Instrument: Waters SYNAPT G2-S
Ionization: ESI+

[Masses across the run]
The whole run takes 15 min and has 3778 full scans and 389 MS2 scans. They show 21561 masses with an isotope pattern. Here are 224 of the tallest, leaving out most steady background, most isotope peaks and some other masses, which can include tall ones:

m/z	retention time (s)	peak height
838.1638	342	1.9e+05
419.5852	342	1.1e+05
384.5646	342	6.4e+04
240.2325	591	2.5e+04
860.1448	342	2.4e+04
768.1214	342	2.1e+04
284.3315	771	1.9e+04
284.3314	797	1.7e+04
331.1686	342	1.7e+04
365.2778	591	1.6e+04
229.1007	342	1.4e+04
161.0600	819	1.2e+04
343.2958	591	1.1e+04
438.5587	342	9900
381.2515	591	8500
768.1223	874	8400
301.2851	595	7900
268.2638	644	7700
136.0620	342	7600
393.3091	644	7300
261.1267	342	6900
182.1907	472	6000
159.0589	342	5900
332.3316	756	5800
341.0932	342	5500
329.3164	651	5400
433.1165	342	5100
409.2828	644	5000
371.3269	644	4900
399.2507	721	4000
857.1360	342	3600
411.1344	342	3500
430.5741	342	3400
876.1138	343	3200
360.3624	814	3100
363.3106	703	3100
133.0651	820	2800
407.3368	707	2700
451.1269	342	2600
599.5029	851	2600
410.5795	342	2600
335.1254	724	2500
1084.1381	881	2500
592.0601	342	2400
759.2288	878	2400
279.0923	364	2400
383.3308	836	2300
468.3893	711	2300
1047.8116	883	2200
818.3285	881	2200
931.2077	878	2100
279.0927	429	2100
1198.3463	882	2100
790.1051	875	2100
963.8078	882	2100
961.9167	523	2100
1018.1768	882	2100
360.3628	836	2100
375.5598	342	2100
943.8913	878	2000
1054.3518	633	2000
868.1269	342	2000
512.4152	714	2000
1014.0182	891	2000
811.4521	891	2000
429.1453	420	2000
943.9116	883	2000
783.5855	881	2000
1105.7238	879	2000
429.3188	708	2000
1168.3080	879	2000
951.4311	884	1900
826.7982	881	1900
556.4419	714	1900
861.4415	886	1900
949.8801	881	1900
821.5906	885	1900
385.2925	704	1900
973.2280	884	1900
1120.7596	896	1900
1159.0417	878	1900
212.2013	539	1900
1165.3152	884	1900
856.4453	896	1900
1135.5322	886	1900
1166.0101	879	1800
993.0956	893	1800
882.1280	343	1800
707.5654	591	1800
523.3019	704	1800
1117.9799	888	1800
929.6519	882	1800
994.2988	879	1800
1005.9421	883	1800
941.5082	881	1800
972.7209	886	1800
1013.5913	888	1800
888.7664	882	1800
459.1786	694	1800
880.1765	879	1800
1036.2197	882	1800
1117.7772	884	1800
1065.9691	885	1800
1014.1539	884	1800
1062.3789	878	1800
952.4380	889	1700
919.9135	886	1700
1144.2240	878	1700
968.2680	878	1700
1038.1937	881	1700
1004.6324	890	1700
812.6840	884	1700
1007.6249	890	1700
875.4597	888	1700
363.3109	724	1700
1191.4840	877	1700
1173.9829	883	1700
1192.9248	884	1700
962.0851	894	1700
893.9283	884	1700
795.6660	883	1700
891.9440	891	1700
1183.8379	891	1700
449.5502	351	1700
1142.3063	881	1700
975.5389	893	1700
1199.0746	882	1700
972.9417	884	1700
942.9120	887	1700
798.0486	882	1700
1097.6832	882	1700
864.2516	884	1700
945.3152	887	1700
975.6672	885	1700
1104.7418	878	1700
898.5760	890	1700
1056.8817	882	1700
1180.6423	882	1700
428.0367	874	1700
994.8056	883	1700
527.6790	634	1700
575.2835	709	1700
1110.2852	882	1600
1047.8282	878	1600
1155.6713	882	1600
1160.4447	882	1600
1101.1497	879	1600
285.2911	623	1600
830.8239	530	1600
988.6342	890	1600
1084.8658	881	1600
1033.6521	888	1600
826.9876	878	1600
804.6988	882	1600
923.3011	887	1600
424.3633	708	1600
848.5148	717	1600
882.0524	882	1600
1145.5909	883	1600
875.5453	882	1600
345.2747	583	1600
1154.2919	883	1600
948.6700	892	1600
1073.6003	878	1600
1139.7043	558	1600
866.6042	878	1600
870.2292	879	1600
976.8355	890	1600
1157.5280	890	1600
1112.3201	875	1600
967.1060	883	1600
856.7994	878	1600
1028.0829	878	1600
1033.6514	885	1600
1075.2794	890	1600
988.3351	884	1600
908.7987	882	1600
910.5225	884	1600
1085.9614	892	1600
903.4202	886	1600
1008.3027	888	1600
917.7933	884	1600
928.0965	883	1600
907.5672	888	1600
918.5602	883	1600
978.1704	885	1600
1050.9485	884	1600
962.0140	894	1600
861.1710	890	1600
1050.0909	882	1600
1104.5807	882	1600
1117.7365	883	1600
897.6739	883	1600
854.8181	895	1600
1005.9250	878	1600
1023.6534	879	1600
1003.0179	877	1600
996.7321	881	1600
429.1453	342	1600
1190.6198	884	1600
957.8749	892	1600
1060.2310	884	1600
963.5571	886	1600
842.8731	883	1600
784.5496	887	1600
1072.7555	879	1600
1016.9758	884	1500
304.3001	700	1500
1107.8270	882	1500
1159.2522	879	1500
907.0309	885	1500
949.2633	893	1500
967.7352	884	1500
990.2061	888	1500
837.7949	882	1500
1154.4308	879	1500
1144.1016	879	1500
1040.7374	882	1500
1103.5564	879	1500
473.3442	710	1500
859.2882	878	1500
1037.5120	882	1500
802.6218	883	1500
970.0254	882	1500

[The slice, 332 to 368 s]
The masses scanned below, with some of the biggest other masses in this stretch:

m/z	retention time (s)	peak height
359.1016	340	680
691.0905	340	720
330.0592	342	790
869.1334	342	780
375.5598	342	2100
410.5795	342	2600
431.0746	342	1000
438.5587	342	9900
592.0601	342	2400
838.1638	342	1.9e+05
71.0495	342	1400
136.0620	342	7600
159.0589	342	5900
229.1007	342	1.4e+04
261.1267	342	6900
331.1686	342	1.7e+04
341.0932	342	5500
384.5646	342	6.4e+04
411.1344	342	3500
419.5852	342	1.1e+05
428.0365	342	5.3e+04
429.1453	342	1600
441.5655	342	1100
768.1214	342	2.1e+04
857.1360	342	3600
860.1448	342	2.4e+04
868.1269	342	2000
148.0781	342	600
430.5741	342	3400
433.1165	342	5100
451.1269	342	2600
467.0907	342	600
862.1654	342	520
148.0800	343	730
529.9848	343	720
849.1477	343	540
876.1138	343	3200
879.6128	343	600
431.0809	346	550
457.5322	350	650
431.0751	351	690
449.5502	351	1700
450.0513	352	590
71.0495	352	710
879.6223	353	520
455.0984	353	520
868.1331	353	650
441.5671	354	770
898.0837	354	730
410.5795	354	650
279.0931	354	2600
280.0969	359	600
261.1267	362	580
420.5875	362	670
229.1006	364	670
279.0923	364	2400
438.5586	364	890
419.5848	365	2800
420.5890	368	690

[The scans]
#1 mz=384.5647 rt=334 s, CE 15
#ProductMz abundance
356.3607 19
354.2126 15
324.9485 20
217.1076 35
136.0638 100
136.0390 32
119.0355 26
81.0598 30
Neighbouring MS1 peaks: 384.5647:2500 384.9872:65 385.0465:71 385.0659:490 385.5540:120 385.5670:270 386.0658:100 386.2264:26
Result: Likely multiply charged ion. Another ion of the same compound would help confirm this. Confidence 0.90.

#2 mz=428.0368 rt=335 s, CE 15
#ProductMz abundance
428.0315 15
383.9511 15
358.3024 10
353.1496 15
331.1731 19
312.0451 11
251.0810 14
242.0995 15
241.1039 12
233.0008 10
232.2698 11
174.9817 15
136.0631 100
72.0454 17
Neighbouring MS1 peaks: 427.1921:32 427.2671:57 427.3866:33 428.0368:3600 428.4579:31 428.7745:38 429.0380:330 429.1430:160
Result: The ion is C10H16N5O10P2+. This scan alone may not settle the call. Confidence 0.95.
Fragment ions: m/z 72.0454 C3H6NO+; m/z 251.0810 C8H16N2O5P+; m/z 428.0315 precursor

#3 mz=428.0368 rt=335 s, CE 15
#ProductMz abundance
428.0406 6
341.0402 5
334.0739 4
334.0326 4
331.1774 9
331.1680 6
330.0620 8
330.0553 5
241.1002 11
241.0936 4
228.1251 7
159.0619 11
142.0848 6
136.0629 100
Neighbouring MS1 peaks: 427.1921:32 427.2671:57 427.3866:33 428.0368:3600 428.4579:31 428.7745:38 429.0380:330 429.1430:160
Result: Tentatively Adenosine 3',5'-diphosphate, Nc1ncnc2c1ncn2C1OC(COP(=O)(O)O)C(OP(=O)(O)O)C1O (C10H15N5O10P2, [M+H]+). Confidence 0.50.
Structure candidates for C10H15N5O10P2 [M+H]+, most likely first: Adenosine 3',5'-diphosphate, Nc1ncnc2c1ncn2C1OC(COP(=O)(O)O)C(OP(=O)(O)O)C1O 0.50; Adenosine 5'-diphosphate, Nc1ncnc2c1ncn2C1OC(COP(=O)(O)OP(=O)(O)O)C(O)C1O 0.08; adenosine-2'-5'-diphosphate, Nc1ncnc2c1ncn2C1OC(COP(=O)(O)O)C(O)C1OP(=O)(O)O 0.05; Nc1ncnc2c1ncn2C1OC(COP(=O)(O)O)C(O)(P(=O)(O)O)C1O 0.03; something else 0.34
Fragment ions: m/z 241.0936 C9H13N4O4+; m/z 330.0620 C10H13N5O6P+ (loss of H3PO4)

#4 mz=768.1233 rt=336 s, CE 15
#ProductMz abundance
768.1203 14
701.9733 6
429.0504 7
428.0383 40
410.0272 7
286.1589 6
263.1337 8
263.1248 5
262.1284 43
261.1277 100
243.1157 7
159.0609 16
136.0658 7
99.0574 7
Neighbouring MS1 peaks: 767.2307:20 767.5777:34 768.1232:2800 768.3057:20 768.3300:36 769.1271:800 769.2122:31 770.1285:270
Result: [M+H]+ of C21H36N7O16P3S: Coenzyme a, CC(C)(COP(=O)(O)OP(=O)(O)OCC1OC(n2cnc3c(N)ncnc32)C(O)C1OP(=O)(O)O)C(O)C(=O)NCCC(=O)NCCS, or an isomer much like it. Confidence 0.91.
Structure candidates for C21H36N7O16P3S [M+H]+, most likely first: Coenzyme a, CC(C)(COP(=O)(O)OP(=O)(O)OCC1OC(n2cnc3c(N)ncnc32)C(O)C1OP(=O)(O)O)C(O)C(=O)NCCC(=O)NCCS 0.45; something else 0.55

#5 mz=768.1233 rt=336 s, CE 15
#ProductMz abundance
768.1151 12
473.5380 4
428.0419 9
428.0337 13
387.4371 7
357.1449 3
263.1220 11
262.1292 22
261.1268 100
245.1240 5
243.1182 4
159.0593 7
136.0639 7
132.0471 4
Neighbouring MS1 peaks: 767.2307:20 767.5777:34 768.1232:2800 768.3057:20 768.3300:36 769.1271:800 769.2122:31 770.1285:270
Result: [M+H]+ of C21H36N7O16P3S: Coenzyme a, CC(C)(COP(=O)(O)OP(=O)(O)OCC1OC(n2cnc3c(N)ncnc32)C(O)C1OP(=O)(O)O)C(O)C(=O)NCCC(=O)NCCS, or an isomer much like it. Confidence 0.93.
Structure candidates for C21H36N7O16P3S [M+H]+, most likely first: Coenzyme a, CC(C)(COP(=O)(O)OP(=O)(O)OCC1OC(n2cnc3c(N)ncnc32)C(O)C1OP(=O)(O)O)C(O)C(=O)NCCC(=O)NCCS 0.45; something else 0.55
Fragment ions: m/z 132.0471 C5H10NOS+; m/z 159.0593 C6H11N2OS+; m/z 768.1151 precursor

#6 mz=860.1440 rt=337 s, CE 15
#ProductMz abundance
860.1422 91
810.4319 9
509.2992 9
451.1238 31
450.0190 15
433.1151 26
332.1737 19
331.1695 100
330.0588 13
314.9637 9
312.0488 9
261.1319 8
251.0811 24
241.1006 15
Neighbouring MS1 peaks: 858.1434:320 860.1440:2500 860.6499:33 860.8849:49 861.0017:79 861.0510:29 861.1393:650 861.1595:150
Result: Ion C25H42N7NaO17P3S+, likely [M+Na]+ of C25H42N7O17P3S; structure open. Confidence 0.75.
Structure candidates for C25H42N7O17P3S [M+Na]+, most likely first: butanoyl-CoA, CCCC(=O)SCCNC(=O)CCNC(=O)C(O)C(C)(C)COP(=O)(O)OP(=O)(O)OCC1OC(n2cnc3c(N)ncnc32)C(O)C1OP(=O)(O)O 0.15; Isobutyryl coenzyme A, CC(C)C(=O)SCCNC(=O)CCNC(=O)C(O)C(C)(C)COP(=O)(O)OP(=O)(O)OCC1OC(n2cnc3c(N)ncnc32)C(O)C1OP(=O)(O)O 0.15; CC(=O)CCSCCNC(=O)CCNC(=O)C(O)C(C)(C)COP(=O)(O)OP(=O)(O)OCC1OC(n2cnc3c(N)ncnc32)C(O)C1OP(=O)(O)O 0.05; something else 0.65
Fragment ions: m/z 509.2992 C24H42N6O4P+; m/z 860.1422 precursor

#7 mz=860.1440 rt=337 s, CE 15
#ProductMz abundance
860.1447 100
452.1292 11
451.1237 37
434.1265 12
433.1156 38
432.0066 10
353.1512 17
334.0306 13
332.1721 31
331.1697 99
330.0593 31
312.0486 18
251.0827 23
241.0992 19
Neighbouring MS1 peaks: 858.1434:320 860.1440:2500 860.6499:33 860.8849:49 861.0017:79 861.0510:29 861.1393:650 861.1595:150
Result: Tentative composition C25H42N7NaO17P3S+. Confidence 0.87. Class: Fatty Acyls.

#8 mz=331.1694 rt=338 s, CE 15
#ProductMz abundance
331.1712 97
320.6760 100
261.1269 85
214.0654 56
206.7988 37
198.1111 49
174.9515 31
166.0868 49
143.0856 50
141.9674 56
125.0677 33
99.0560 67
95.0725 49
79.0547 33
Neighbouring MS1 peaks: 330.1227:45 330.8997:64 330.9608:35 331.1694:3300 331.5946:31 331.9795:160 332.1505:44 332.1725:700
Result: Comes out with scan 6, which has this ion among its fragments, so it may be a piece formed before the scan. From this scan alone: No formula scored well. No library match.

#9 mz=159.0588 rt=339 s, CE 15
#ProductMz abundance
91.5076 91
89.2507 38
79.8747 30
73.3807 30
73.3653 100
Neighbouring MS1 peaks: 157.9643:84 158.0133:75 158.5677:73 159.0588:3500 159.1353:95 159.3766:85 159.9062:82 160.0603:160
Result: Tentative composition C6H11N2OS+. May be an in-source fragment. Much of the strong signal is not assigned to this ion.

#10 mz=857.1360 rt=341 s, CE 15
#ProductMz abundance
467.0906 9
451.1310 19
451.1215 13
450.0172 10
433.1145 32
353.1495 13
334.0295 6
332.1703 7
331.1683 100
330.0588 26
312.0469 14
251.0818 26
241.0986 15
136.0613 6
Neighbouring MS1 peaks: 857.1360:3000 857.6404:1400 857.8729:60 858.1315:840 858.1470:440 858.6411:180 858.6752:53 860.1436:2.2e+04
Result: Likely multiply charged ion. Another ion of the same compound would help confirm this. Confidence 0.90.

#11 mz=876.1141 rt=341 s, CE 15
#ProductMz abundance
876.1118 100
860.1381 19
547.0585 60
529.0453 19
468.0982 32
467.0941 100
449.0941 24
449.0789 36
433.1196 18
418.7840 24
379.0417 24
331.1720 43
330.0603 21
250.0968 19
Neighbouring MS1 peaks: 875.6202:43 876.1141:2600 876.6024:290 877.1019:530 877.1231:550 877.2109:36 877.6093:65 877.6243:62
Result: Elutes with scan 6, and together they fit one molecule, C25H42N7O17P3S, as [M+Na]+ there and [M+K]+ here. That would make the ion C25H42KN7O17P3S+.

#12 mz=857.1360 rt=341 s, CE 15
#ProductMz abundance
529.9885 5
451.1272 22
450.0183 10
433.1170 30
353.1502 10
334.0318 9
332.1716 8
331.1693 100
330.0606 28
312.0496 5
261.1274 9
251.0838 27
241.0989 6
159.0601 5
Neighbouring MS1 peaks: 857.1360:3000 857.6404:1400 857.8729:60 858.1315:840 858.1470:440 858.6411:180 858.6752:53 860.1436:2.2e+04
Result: Likely multiply charged ion. Another ion of the same compound would help confirm this. Confidence 0.90.

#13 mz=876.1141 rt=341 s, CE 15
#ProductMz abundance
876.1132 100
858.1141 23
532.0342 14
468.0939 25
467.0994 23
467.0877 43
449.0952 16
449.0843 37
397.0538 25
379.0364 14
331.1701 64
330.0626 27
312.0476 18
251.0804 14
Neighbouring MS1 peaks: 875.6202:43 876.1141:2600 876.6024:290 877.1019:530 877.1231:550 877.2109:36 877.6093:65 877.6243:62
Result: Comes out with scan 6, and together they fit one molecule, C25H42N7O17P3S, as [M+Na]+ there and [M+K]+ here. So this ion is probably C25H42KN7O17P3S+.
Fragment ions: m/z 858.1141 C25H40KN7O16P3S+ (loss of H2O); m/z 876.1132 precursor

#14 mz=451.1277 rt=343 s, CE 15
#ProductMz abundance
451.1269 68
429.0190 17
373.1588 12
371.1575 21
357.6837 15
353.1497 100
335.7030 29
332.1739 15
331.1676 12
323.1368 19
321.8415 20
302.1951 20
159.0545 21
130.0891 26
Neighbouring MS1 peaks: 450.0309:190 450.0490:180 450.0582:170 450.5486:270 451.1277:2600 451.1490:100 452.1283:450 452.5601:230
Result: Elutes with scan 6, whose fragments include this mass, so it may be a piece broken off in the ion source. Without that clue: Precursor loses HPO3 to 371.1575, H3PO4 to 353.1497. No formula scored well. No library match.

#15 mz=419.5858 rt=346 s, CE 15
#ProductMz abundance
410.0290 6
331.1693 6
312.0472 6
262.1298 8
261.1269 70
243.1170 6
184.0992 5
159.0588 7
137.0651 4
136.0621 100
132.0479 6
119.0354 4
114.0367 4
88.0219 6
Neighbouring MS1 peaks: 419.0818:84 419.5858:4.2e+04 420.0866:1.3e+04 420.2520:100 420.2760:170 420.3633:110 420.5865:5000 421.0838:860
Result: Likely multiply charged ion. Another ion of the same compound would help confirm this. Confidence 0.90.

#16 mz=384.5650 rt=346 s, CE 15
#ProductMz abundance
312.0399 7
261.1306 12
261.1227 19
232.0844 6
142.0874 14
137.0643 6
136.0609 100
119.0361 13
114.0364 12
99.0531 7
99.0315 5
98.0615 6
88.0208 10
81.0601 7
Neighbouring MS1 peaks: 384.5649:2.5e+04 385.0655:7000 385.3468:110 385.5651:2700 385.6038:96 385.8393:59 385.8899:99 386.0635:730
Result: Likely multiply charged ion. Another ion of the same compound would help confirm this. Confidence 0.90.

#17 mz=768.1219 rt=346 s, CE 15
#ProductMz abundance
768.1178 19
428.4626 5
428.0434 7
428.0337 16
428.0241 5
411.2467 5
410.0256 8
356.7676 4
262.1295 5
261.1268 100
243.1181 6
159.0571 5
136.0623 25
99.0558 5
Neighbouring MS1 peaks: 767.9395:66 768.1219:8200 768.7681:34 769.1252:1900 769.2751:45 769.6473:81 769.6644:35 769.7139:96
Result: [M+H]+ of C21H36N7O16P3S: Coenzyme a, CC(C)(COP(=O)(O)OP(=O)(O)OCC1OC(n2cnc3c(N)ncnc32)C(O)C1OP(=O)(O)O)C(O)C(=O)NCCC(=O)NCCS, or an isomer much like it. Confidence 0.92. Class: Purine nucleotides.
Structure candidates for C21H36N7O16P3S [M+H]+, most likely first: Coenzyme a, CC(C)(COP(=O)(O)OP(=O)(O)OCC1OC(n2cnc3c(N)ncnc32)C(O)C1OP(=O)(O)O)C(O)C(=O)NCCC(=O)NCCS 0.45; something else 0.55
Fragment ions: m/z 99.0558 C4H7N2O+; m/z 768.1178 precursor

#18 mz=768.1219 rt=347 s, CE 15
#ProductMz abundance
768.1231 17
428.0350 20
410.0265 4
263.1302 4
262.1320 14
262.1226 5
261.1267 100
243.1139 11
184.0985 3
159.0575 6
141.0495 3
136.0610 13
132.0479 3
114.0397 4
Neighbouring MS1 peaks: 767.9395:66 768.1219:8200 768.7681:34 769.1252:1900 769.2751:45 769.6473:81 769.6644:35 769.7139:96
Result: Ion C21H37N7O16P3S+, likely [M+H]+ of C21H36N7O16P3S; structure open. Confidence 0.95. Class: Purine nucleotides.

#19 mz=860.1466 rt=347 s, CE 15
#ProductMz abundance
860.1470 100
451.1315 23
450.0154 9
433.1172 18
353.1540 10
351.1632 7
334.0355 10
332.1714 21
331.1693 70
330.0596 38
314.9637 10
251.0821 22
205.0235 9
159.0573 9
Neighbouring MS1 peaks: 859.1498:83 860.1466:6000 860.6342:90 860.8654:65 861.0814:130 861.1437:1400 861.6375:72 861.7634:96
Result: Ion C25H42N7NaO17P3S+, likely [M+Na]+ of C25H42N7O17P3S; structure open. Confidence 0.75.
Structure candidates for C25H42N7O17P3S [M+Na]+, most likely first: butanoyl-CoA, CCCC(=O)SCCNC(=O)CCNC(=O)C(O)C(C)(C)COP(=O)(O)OP(=O)(O)OCC1OC(n2cnc3c(N)ncnc32)C(O)C1OP(=O)(O)O 0.18; Isobutyryl coenzyme A, CC(C)C(=O)SCCNC(=O)CCNC(=O)C(O)C(C)(C)COP(=O)(O)OP(=O)(O)OCC1OC(n2cnc3c(N)ncnc32)C(O)C1OP(=O)(O)O 0.10; CC(=O)CCSCCNC(=O)CCNC(=O)C(O)C(C)(C)COP(=O)(O)OP(=O)(O)OCC1OC(n2cnc3c(N)ncnc32)C(O)C1OP(=O)(O)O 0.09; something else 0.63

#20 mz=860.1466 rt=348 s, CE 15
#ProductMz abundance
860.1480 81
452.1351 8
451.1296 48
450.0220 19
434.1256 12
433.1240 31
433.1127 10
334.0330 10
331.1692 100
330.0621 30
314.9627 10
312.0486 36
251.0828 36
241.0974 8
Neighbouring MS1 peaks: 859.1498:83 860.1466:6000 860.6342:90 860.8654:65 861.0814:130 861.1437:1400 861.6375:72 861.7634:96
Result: Ion C25H42N7NaO17P3S+, likely [M+Na]+ of C25H42N7O17P3S; structure open. Confidence 0.75.
Structure candidates for C25H42N7O17P3S [M+Na]+, most likely first: butanoyl-CoA, CCCC(=O)SCCNC(=O)CCNC(=O)C(O)C(C)(C)COP(=O)(O)OP(=O)(O)OCC1OC(n2cnc3c(N)ncnc32)C(O)C1OP(=O)(O)O 0.18; Isobutyryl coenzyme A, CC(C)C(=O)SCCNC(=O)CCNC(=O)C(O)C(C)(C)COP(=O)(O)OP(=O)(O)OCC1OC(n2cnc3c(N)ncnc32)C(O)C1OP(=O)(O)O 0.16; CC(=O)CCSCCNC(=O)CCNC(=O)C(O)C(C)(C)COP(=O)(O)OP(=O)(O)OCC1OC(n2cnc3c(N)ncnc32)C(O)C1OP(=O)(O)O 0.07; something else 0.59

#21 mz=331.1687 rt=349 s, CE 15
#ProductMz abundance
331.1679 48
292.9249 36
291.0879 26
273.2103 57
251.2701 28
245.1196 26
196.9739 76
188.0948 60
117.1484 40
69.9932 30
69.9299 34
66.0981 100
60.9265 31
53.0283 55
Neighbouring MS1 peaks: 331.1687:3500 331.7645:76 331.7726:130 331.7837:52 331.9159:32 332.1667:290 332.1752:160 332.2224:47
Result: Comes out with scan 6, which has this ion among its fragments, so it may be a piece broken off in the ion source. From this scan alone: No formula scored well. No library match.

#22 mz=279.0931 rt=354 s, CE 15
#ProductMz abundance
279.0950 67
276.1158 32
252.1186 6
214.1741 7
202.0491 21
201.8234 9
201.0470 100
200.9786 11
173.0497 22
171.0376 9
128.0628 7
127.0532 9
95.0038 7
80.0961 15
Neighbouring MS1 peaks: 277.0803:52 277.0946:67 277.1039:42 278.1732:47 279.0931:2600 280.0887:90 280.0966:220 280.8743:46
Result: Tentatively Triphenylphosphine oxide, O=P(c1ccccc1)(c1ccccc1)c1ccccc1 (C18H15OP, [M+H]+). This scan alone may not settle the call. Confidence 0.58.
Structure candidates for C18H15OP [M+H]+, most likely first: Triphenylphosphine oxide, O=P(c1ccccc1)(c1ccccc1)c1ccccc1 0.58; something else 0.42
Fragment ions: m/z 201.0470 C12H10OP+ (loss of C6H6); m/z 279.0950 precursor

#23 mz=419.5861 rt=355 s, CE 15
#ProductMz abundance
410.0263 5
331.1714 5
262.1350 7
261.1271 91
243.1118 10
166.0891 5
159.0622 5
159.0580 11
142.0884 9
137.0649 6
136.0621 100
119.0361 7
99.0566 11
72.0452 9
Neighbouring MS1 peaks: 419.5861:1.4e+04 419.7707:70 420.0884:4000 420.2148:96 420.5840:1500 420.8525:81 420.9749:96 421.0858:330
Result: No formula scored well. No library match.

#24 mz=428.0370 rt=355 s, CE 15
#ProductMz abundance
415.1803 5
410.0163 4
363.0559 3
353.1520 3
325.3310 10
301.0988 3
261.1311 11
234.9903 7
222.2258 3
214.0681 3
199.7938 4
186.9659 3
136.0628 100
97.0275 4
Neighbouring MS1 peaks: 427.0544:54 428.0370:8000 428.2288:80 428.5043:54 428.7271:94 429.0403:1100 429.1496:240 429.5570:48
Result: The ion is C10H16N5O10P2+. Confidence 0.91.
Structure candidates for C10H15N5O10P2 [M+H]+, most likely first: adenosine-2'-5'-diphosphate, Nc1ncnc2c1ncn2C1OC(COP(=O)(O)O)C(O)C1OP(=O)(O)O 0.26; Adenosine 5'-diphosphate, Nc1ncnc2c1ncn2C1OC(COP(=O)(O)OP(=O)(O)O)C(O)C1O 0.16; Adenosine 3',5'-diphosphate, Nc1ncnc2c1ncn2C1OC(COP(=O)(O)O)C(OP(=O)(O)O)C1O 0.09; Nc1ncnc2c1ncn2C1OC(CO)C(OP(=O)(O)OP(=O)(O)O)C1O 0.04; Nc1ncnc2c1ncn2C1OC(CO)C(O)C1OP(=O)(O)OP(=O)(O)O 0.04; something else 0.41
Fragment ions: m/z 97.0275 C5H5O2+

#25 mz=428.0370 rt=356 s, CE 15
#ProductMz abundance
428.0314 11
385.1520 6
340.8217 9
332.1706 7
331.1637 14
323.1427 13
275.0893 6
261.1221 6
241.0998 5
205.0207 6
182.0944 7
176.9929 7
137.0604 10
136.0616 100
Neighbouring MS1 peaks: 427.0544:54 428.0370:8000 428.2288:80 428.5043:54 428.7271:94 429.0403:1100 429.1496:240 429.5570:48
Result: The ion is C10H16N5O10P2+. Confidence 0.95. Class: Purine nucleotides.
Structure candidates for C10H15N5O10P2 [M+H]+, most likely first: Adenosine 5'-diphosphate, Nc1ncnc2c1ncn2C1OC(COP(=O)(O)OP(=O)(O)O)C(O)C1O 0.21; adenosine-2'-5'-diphosphate, Nc1ncnc2c1ncn2C1OC(COP(=O)(O)O)C(O)C1OP(=O)(O)O 0.05; Adenosine 3',5'-diphosphate, Nc1ncnc2c1ncn2C1OC(COP(=O)(O)O)C(OP(=O)(O)O)C1O 0.04; something else 0.70
Fragment ions: m/z 176.9929 C5H6O5P+; m/z 275.0893 C9H16N4O4P+; m/z 428.0314 precursor

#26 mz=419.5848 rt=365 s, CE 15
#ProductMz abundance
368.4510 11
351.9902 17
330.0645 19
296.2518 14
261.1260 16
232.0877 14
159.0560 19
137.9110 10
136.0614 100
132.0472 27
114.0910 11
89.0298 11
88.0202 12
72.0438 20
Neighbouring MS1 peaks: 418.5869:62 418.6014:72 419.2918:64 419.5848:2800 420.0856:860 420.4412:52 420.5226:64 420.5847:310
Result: No formula scored well. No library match.

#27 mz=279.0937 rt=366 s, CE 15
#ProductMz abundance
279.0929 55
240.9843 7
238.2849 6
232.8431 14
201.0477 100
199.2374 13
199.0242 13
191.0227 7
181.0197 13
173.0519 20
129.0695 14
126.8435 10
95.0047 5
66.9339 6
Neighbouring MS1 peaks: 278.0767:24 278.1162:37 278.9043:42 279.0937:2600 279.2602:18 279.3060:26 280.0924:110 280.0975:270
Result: Best structure, with high confidence: Triphenylphosphine oxide, O=P(c1ccccc1)(c1ccccc1)c1ccccc1 (C18H15OP, [M+H]+). Confidence 0.91.
Structure candidates for C18H15OP [M+H]+, most likely first: Triphenylphosphine oxide, O=P(c1ccccc1)(c1ccccc1)c1ccccc1 0.91; something else 0.09
Fragment ions: m/z 201.0477 C12H10OP+ (piece *P(=O)(c1ccccc1)c1ccccc1); m/z 279.0929 precursor

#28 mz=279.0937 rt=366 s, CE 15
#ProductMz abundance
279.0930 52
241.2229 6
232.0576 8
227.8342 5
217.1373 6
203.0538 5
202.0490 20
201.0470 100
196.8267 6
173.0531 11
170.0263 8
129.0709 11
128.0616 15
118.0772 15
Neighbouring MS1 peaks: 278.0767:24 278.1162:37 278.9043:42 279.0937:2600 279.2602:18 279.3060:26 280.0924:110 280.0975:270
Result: [M+H]+ of C18H15OP, probably Triphenylphosphine oxide, O=P(c1ccccc1)(c1ccccc1)c1ccccc1. This scan alone may not settle the call. Confidence 0.88.
Structure candidates for C18H15OP [M+H]+, most likely first: Triphenylphosphine oxide, O=P(c1ccccc1)(c1ccccc1)c1ccccc1 0.88; something else 0.12
Fragment ions: m/z 201.0470 C12H10OP+ (piece *P(=O)(c1ccccc1)c1ccccc1); m/z 279.0930 precursor

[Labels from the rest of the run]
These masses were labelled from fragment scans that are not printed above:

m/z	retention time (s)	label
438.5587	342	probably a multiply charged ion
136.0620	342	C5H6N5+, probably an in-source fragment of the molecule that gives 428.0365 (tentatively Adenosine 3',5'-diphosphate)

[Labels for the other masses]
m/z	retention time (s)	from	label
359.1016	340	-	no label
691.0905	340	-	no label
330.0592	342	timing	probably an in-source fragment of the molecule that gives 860.1448 (C25H42N7O17P3S)
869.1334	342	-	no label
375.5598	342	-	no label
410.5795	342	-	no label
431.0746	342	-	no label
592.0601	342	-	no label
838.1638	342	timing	probably [M+H]+ of the molecule that gives 860.1448 (C25H42N7O17P3S)
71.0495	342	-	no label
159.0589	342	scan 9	tentatively C6H11N2OS+ (the spectrum may be mixed)
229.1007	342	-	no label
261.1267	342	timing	probably an in-source fragment of the molecule that gives 768.1214 (Coenzyme a or an isomer)
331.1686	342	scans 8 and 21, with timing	probably an in-source fragment of the molecule that gives 860.1448 (C25H42N7O17P3S)
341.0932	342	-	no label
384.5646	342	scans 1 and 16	probably a multiply charged ion
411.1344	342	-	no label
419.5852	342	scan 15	probably a multiply charged ion
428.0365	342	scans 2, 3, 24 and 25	tentatively Adenosine 3',5'-diphosphate, C10H15N5O10P2 [M+H]+
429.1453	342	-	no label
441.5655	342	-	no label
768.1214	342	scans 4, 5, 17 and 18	Coenzyme a or an isomer, C21H36N7O16P3S [M+H]+
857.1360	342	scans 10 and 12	probably a multiply charged ion
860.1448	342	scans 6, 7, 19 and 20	probably C25H42N7O17P3S [M+Na]+
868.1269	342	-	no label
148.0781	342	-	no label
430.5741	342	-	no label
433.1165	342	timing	probably an in-source fragment of the molecule that gives 860.1448 (C25H42N7O17P3S)
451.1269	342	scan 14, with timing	probably an in-source fragment of the molecule that gives 860.1448 (C25H42N7O17P3S)
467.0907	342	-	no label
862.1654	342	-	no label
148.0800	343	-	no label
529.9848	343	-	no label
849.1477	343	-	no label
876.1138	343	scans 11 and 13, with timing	probably [M+K]+ of the molecule that gives 860.1448 (C25H42N7O17P3S)
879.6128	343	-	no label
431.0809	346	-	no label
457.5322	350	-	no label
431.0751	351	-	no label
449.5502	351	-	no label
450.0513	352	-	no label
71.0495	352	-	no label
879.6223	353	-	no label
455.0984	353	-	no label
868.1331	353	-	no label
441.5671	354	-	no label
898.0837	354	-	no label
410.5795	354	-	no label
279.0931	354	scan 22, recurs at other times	tentatively Triphenylphosphine oxide, C18H15OP [M+H]+, usually a lab contaminant (perhaps background, or a peak's tail)
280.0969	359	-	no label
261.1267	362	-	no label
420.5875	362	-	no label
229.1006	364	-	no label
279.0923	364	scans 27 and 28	Triphenylphosphine oxide, C18H15OP [M+H]+, usually a lab contaminant
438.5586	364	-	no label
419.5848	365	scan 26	no label
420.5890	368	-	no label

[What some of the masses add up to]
- At 342 s, 2 masses probably come from one molecule, Coenzyme a or an isomer (C21H36N7O16P3S): 768.1214 [M+H]+ and 261.1267 fragment.
- At 342 s, 2 masses probably come from one molecule, tentatively Adenosine 3',5'-diphosphate (C10H15N5O10P2): 428.0365 [M+H]+ and 136.0620 fragment.
- At 342 s, 7 masses probably come from one molecule, C25H42N7O17P3S: 860.1448 [M+Na]+, 838.1638 [M+H]+, 876.1138 [M+K]+, 330.0592 fragment, 331.1686 fragment, 433.1165 fragment and 451.1269 fragment.